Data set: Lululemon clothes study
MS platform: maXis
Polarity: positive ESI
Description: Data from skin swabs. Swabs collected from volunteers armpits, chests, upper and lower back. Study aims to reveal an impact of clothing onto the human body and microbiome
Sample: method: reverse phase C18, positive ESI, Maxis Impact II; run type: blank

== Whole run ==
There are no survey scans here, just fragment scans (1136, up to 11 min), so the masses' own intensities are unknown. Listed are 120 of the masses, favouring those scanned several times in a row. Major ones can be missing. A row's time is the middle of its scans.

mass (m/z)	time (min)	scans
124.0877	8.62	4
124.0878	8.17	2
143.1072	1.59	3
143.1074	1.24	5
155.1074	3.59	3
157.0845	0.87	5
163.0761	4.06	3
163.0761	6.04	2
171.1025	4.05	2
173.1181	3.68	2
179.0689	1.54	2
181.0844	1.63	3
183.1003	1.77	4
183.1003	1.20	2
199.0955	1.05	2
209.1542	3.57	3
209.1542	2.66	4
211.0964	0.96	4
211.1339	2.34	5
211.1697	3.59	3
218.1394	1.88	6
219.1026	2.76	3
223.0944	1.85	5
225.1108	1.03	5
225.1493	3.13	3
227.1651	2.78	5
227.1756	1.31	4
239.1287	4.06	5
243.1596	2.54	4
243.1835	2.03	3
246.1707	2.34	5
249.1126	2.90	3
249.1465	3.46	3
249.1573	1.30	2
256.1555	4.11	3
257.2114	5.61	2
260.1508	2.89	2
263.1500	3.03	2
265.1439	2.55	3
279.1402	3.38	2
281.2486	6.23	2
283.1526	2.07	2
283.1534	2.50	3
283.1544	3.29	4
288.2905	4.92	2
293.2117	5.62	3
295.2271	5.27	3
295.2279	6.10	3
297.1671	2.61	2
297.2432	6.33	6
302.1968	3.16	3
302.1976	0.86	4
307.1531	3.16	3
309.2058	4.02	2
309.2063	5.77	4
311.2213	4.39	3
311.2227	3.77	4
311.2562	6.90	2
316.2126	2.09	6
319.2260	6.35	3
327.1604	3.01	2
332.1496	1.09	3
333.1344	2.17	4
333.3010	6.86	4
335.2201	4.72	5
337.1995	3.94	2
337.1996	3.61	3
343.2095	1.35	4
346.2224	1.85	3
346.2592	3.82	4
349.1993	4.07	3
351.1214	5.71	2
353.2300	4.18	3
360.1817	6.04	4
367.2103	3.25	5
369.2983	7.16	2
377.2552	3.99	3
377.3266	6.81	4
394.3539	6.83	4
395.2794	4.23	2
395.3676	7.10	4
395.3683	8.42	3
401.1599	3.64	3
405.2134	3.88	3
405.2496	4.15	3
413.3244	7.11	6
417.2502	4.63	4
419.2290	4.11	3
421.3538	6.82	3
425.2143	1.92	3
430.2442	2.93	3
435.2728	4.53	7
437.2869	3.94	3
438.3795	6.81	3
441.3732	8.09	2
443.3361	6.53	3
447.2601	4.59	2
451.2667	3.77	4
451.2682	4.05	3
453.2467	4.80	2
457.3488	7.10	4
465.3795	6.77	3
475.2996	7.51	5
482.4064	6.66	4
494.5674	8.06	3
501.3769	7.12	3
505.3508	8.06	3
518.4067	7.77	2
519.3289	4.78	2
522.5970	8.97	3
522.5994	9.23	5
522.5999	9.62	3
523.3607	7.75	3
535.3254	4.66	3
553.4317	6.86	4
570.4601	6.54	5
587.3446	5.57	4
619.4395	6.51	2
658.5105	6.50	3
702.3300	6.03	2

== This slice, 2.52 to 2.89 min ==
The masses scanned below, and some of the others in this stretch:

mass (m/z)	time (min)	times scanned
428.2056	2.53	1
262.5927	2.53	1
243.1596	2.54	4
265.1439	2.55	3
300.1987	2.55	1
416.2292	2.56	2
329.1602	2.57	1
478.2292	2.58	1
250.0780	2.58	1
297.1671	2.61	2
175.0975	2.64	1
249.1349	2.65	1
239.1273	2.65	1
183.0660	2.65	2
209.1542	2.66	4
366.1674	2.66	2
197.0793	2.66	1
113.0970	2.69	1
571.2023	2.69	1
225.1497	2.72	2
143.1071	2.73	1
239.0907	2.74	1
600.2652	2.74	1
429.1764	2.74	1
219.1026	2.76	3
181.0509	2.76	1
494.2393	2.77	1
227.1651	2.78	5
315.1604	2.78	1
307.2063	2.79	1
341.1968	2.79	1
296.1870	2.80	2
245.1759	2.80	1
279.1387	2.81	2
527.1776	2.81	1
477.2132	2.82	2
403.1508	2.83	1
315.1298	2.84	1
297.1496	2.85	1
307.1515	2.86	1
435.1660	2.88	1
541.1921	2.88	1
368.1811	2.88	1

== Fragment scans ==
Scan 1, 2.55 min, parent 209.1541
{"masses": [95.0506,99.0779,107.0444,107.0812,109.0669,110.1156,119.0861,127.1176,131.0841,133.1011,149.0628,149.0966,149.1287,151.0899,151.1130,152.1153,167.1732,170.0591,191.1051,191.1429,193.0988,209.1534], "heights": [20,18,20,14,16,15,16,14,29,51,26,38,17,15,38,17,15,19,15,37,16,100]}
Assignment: The ion is C13H21O2+.

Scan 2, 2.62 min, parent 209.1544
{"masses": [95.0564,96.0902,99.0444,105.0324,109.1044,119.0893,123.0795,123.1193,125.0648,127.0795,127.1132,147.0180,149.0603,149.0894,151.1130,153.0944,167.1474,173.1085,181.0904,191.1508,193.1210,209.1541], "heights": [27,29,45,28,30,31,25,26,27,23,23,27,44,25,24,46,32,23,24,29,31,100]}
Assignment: Tentative composition C13H21O2+. Some main peaks are unassigned, so the spectrum may be mixed.

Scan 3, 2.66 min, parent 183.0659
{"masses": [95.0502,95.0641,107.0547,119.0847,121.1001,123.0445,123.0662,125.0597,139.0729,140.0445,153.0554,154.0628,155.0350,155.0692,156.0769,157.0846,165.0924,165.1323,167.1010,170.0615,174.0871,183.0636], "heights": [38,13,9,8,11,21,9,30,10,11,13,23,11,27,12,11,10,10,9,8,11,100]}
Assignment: C9H11O4+; most likely C9H10O4 as [M+H]+. No structure assigned.
Possible structures for C9H10O4 [M+H]+ (probability):
Syringaldehyde, COc1cc(C=O)cc(OC)c1O: 24%
6-methoxy-4-methyl-2,3-(methylenedioxy)phenol, COc1cc(C)c2c(c1O)OCO2: 8%
4-methoxy-7-methylbenzo[d][1,3]dioxol-5-OL, COc1c(O)cc(C)c2c1OCO2: 7%
not listed: 61%
Fragment ions:
183.0636 = precursor
155.0692 = C8H11O3+ loss of CO
155.0350 = C7H7O4+ loss of C2H4
153.0554 = C8H9O3+ loss of CH2O
125.0597 = C7H9O2+ loss of C2H2O2
123.0445 = C7H7O2+ loss of C2H4O2
95.0502 = C6H7O+ loss of C3H4O3

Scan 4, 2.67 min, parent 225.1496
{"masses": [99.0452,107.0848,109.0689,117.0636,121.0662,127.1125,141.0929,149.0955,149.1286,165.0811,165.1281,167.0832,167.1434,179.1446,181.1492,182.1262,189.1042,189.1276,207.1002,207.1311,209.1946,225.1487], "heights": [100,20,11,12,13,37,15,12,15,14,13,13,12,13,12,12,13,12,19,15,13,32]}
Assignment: Tentative composition C13H21O3+.
Fragment ions:
225.1487 = precursor
189.1276 = C13H17O+ loss of 2 H2O
179.1446 = C12H19O+ loss of CH2O2
167.1434 = C11H19O+ loss of C2H2O2
165.1281 = C11H17O+ loss of C2H4O2
149.0955 = C10H13O+ loss of C3H8O2
141.0929 = C8H13O2+ loss of C5H8O
127.1125 = C8H15O+ loss of C5H6O2
121.0662 = C8H9O+ loss of C5H12O2
107.0848 = C8H11+ loss of C5H10O3
99.0452 = C5H7O2+ loss of C8H14O

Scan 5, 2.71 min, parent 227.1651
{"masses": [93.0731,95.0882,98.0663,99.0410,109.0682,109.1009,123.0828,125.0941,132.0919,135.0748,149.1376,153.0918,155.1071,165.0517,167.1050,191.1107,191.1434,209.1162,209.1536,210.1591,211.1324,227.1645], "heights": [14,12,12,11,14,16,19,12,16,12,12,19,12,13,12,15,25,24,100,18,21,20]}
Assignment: Tentative composition C13H23O3+.

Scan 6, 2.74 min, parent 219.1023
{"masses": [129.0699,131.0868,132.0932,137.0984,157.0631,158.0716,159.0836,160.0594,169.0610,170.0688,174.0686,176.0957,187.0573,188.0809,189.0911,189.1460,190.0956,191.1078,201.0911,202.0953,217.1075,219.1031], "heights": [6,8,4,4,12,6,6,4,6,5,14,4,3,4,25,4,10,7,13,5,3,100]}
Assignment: The ion is C13H15O3+.
Possible structures for C13H16O4 [M+H-H2O]+ (probability):
CC(=O)c1ccc2c(c1)C(O)C(C(C)(C)O)O2: 11%
not listed: 89%
Fragment ions:
219.1031 = precursor
201.0911 = C13H13O2+ loss of H2O
191.1078 = C12H15O2+ loss of CO
189.0911 = C12H13O2+ loss of CH2O
157.0631 = C11H9O+ loss of C2H6O2
131.0868 = C10H11+ loss of C3H4O3
129.0699 = C10H9+ loss of C3H6O3

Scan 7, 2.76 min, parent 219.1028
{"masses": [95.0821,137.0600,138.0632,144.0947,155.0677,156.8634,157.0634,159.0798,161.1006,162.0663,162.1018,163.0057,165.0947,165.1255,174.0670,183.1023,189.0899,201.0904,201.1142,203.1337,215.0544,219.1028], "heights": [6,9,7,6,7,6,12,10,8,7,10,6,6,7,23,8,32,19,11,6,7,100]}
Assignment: Tentative composition C13H15O3+.
Fragment ions:
219.1028 = precursor
201.0904 = C13H13O2+ loss of H2O
189.0899 = C12H13O2+ loss of CH2O
159.0798 = C11H11O+ loss of C2H4O2
157.0634 = C11H9O+ loss of C2H6O2
137.0600 = C8H9O2+ loss of C5H6O

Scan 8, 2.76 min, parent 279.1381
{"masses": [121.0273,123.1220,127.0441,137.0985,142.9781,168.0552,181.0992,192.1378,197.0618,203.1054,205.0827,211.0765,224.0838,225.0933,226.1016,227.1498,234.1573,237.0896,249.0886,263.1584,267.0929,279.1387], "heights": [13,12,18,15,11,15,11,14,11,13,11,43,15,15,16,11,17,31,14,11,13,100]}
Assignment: Tentative composition C19H19O2+.

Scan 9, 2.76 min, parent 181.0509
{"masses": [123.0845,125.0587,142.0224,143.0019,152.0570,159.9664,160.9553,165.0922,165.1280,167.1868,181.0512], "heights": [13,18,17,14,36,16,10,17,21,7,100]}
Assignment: Tentative composition C9H9O4+. A better scan would help confirm this.

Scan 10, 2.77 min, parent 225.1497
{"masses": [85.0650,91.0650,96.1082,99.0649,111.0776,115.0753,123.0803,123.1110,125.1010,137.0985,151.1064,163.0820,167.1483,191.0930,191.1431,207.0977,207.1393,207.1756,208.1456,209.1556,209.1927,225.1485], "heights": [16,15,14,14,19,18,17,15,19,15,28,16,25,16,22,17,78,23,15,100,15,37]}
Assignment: Tentative composition C13H21O3+.

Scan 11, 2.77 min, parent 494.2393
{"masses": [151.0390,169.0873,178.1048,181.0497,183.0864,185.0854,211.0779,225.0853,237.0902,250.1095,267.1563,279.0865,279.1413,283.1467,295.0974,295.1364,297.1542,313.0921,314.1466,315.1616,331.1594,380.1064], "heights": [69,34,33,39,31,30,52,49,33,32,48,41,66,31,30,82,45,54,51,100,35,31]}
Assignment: Ranked ion formulas (unconfirmed): C25H36NO9+, score 0.22.

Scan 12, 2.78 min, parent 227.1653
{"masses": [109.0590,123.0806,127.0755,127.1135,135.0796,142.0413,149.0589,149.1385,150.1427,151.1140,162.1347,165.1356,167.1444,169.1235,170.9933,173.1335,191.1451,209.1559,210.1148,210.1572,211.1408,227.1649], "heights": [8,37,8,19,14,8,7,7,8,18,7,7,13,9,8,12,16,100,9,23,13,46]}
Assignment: Tentative composition C13H23O3+.
Fragment ions:
227.1649 = precursor
209.1559 = C13H21O2+ loss of H2O
191.1451 = C13H19O+ loss of 2 H2O
173.1335 = C13H17+ loss of 3 H2O
169.1235 = C10H17O2+ loss of C3H6O
167.1444 = C11H19O+ loss of C2H4O2
127.1135 = C8H15O+ loss of C5H8O2
127.0755 = C7H11O2+ loss of C6H12O
123.0806 = C8H11O+ loss of C5H12O2

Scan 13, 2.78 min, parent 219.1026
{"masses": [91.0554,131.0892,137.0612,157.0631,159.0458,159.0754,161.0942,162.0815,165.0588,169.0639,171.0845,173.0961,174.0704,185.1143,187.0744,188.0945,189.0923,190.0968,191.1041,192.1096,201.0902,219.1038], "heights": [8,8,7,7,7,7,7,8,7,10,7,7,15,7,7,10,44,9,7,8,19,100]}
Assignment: Tentative composition C13H15O3+.

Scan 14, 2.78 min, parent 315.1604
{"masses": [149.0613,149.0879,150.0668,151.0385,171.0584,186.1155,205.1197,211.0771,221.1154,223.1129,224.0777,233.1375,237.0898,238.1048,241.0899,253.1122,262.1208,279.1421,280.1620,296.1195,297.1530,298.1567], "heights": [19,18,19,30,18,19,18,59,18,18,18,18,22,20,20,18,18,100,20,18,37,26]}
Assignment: The ion is C19H23O4+. A better scan would help confirm this.

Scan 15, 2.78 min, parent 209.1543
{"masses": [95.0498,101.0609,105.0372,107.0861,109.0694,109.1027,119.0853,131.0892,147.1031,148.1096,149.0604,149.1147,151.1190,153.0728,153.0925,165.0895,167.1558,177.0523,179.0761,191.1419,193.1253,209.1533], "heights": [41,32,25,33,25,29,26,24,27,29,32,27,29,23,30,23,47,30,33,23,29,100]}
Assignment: Tentative composition C13H21O2+. Some main peaks are unassigned, so the spectrum may be mixed.

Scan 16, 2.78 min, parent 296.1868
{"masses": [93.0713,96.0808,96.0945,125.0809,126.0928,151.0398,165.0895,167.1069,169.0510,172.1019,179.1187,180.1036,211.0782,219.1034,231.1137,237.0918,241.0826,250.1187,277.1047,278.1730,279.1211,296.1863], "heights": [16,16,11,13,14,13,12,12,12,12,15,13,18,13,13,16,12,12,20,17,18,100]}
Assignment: Tentative composition C16H26NO4+. A better scan would help confirm this.
Fragment ions:
296.1863 = precursor
278.1730 = C16H24NO3+ loss of H2O
219.1034 = C13H15O3+
180.1036 = C10H14NO2+ loss of C6H12O2
169.0510 = C8H9O4+ loss of C8H17N
167.1069 = C10H15O2+ loss of C6H11NO2
165.0895 = C10H13O2+ loss of C6H13NO2
151.0398 = C8H7O3+ loss of C8H19NO
126.0928 = C7H12NO+ loss of C9H14O3
96.0808 = C6H10N+
93.0713 = C7H9+

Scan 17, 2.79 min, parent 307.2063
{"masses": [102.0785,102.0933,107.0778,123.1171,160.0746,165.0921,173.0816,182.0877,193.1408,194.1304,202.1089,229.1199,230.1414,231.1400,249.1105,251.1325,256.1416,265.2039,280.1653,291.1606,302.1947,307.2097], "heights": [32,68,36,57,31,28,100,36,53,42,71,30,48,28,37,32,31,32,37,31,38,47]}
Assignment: Fragments with one fitting formula: 102.0933 C5H12NO+.

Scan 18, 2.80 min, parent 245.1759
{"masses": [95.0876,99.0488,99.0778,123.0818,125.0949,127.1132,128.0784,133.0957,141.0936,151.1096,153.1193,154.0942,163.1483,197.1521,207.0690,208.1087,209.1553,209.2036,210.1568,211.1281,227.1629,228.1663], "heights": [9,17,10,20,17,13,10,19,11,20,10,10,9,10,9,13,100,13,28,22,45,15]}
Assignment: Tentative composition C13H25O4+. A better scan would help confirm this.
Fragment ions:
227.1629 = C13H23O3+ loss of H2O
209.1553 = C13H21O2+ loss of 2 H2O
197.1521 = C12H21O2+ loss of CH4O2
163.1483 = C12H19+
127.1132 = C8H15O+ loss of C5H10O3
125.0949 = C8H13O+ loss of C5H12O3
123.0818 = C8H11O+

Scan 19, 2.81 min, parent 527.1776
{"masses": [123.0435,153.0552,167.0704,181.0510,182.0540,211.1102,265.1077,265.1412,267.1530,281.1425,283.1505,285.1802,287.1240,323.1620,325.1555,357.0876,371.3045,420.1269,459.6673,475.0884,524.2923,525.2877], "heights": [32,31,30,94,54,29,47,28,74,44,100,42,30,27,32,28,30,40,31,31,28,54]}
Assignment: Tentative composition C24H31O13+. A better scan would help confirm this.
Fragment ions:
323.1620 = C21H23O3+
283.1505 = C22H19+
265.1412 = C15H21O4+
265.1077 = C14H17O5+
211.1102 = C15H15O+
181.0510 = C9H9O4+
167.0704 = C9H11O3+
153.0552 = C8H9O3+
123.0435 = C7H7O2+

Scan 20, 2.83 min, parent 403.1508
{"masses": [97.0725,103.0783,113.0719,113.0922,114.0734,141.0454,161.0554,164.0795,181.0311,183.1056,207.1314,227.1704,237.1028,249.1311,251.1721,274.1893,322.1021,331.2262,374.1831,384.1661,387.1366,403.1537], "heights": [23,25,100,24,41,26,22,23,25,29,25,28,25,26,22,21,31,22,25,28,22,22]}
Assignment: Fragments with one fitting formula: 113.0719 C5H9N2O+.

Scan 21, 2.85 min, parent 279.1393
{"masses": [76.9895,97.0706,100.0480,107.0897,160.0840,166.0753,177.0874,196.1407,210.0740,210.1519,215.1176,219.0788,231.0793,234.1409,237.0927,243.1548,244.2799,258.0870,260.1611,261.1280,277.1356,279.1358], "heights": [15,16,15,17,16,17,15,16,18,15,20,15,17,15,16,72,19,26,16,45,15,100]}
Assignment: Precursor loses H2O to 261.1280, C3H6 to 237.0927.

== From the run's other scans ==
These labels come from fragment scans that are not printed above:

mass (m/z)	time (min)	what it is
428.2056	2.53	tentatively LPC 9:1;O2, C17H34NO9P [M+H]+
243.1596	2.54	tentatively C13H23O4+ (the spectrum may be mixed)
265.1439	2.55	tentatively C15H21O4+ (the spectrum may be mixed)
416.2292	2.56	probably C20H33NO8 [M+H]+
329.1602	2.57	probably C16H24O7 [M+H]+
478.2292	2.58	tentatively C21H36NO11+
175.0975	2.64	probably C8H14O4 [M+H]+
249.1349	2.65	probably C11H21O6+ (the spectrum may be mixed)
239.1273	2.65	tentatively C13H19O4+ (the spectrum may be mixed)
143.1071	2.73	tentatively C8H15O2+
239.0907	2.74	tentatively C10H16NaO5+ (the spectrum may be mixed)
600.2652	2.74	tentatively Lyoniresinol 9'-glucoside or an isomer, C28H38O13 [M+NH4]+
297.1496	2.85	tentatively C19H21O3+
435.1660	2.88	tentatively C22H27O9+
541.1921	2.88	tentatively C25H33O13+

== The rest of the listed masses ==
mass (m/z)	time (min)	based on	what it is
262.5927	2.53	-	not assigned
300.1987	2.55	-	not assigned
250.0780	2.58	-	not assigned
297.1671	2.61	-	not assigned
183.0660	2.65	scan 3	probably C9H10O4 [M+H]+
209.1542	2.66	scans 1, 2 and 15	probably C13H21O2+
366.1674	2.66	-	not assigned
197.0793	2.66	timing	probably [M+Na]+ of the molecule that gives 175.0975 (C8H14O4)
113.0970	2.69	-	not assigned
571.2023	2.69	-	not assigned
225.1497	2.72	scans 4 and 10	tentatively C13H21O3+
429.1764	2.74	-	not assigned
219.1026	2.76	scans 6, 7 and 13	C13H15O3+
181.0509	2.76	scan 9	tentatively C9H9O4+
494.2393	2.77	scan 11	not assigned
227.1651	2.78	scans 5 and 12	tentatively C13H23O3+
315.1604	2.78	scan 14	probably C19H23O4+
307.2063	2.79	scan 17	not assigned
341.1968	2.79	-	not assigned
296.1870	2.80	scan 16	tentatively C16H26NO4+
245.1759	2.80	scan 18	tentatively C13H25O4+
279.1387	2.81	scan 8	tentatively C19H19O2+
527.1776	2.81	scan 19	tentatively C24H31O13+
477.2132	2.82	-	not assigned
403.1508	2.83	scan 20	not assigned
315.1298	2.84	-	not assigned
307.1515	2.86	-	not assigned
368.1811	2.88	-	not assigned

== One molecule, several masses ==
- At 2.64 min, 2 masses probably come from one molecule, C8H14O4: 175.0975 [M+H]+ and 197.0793 [M+Na]+.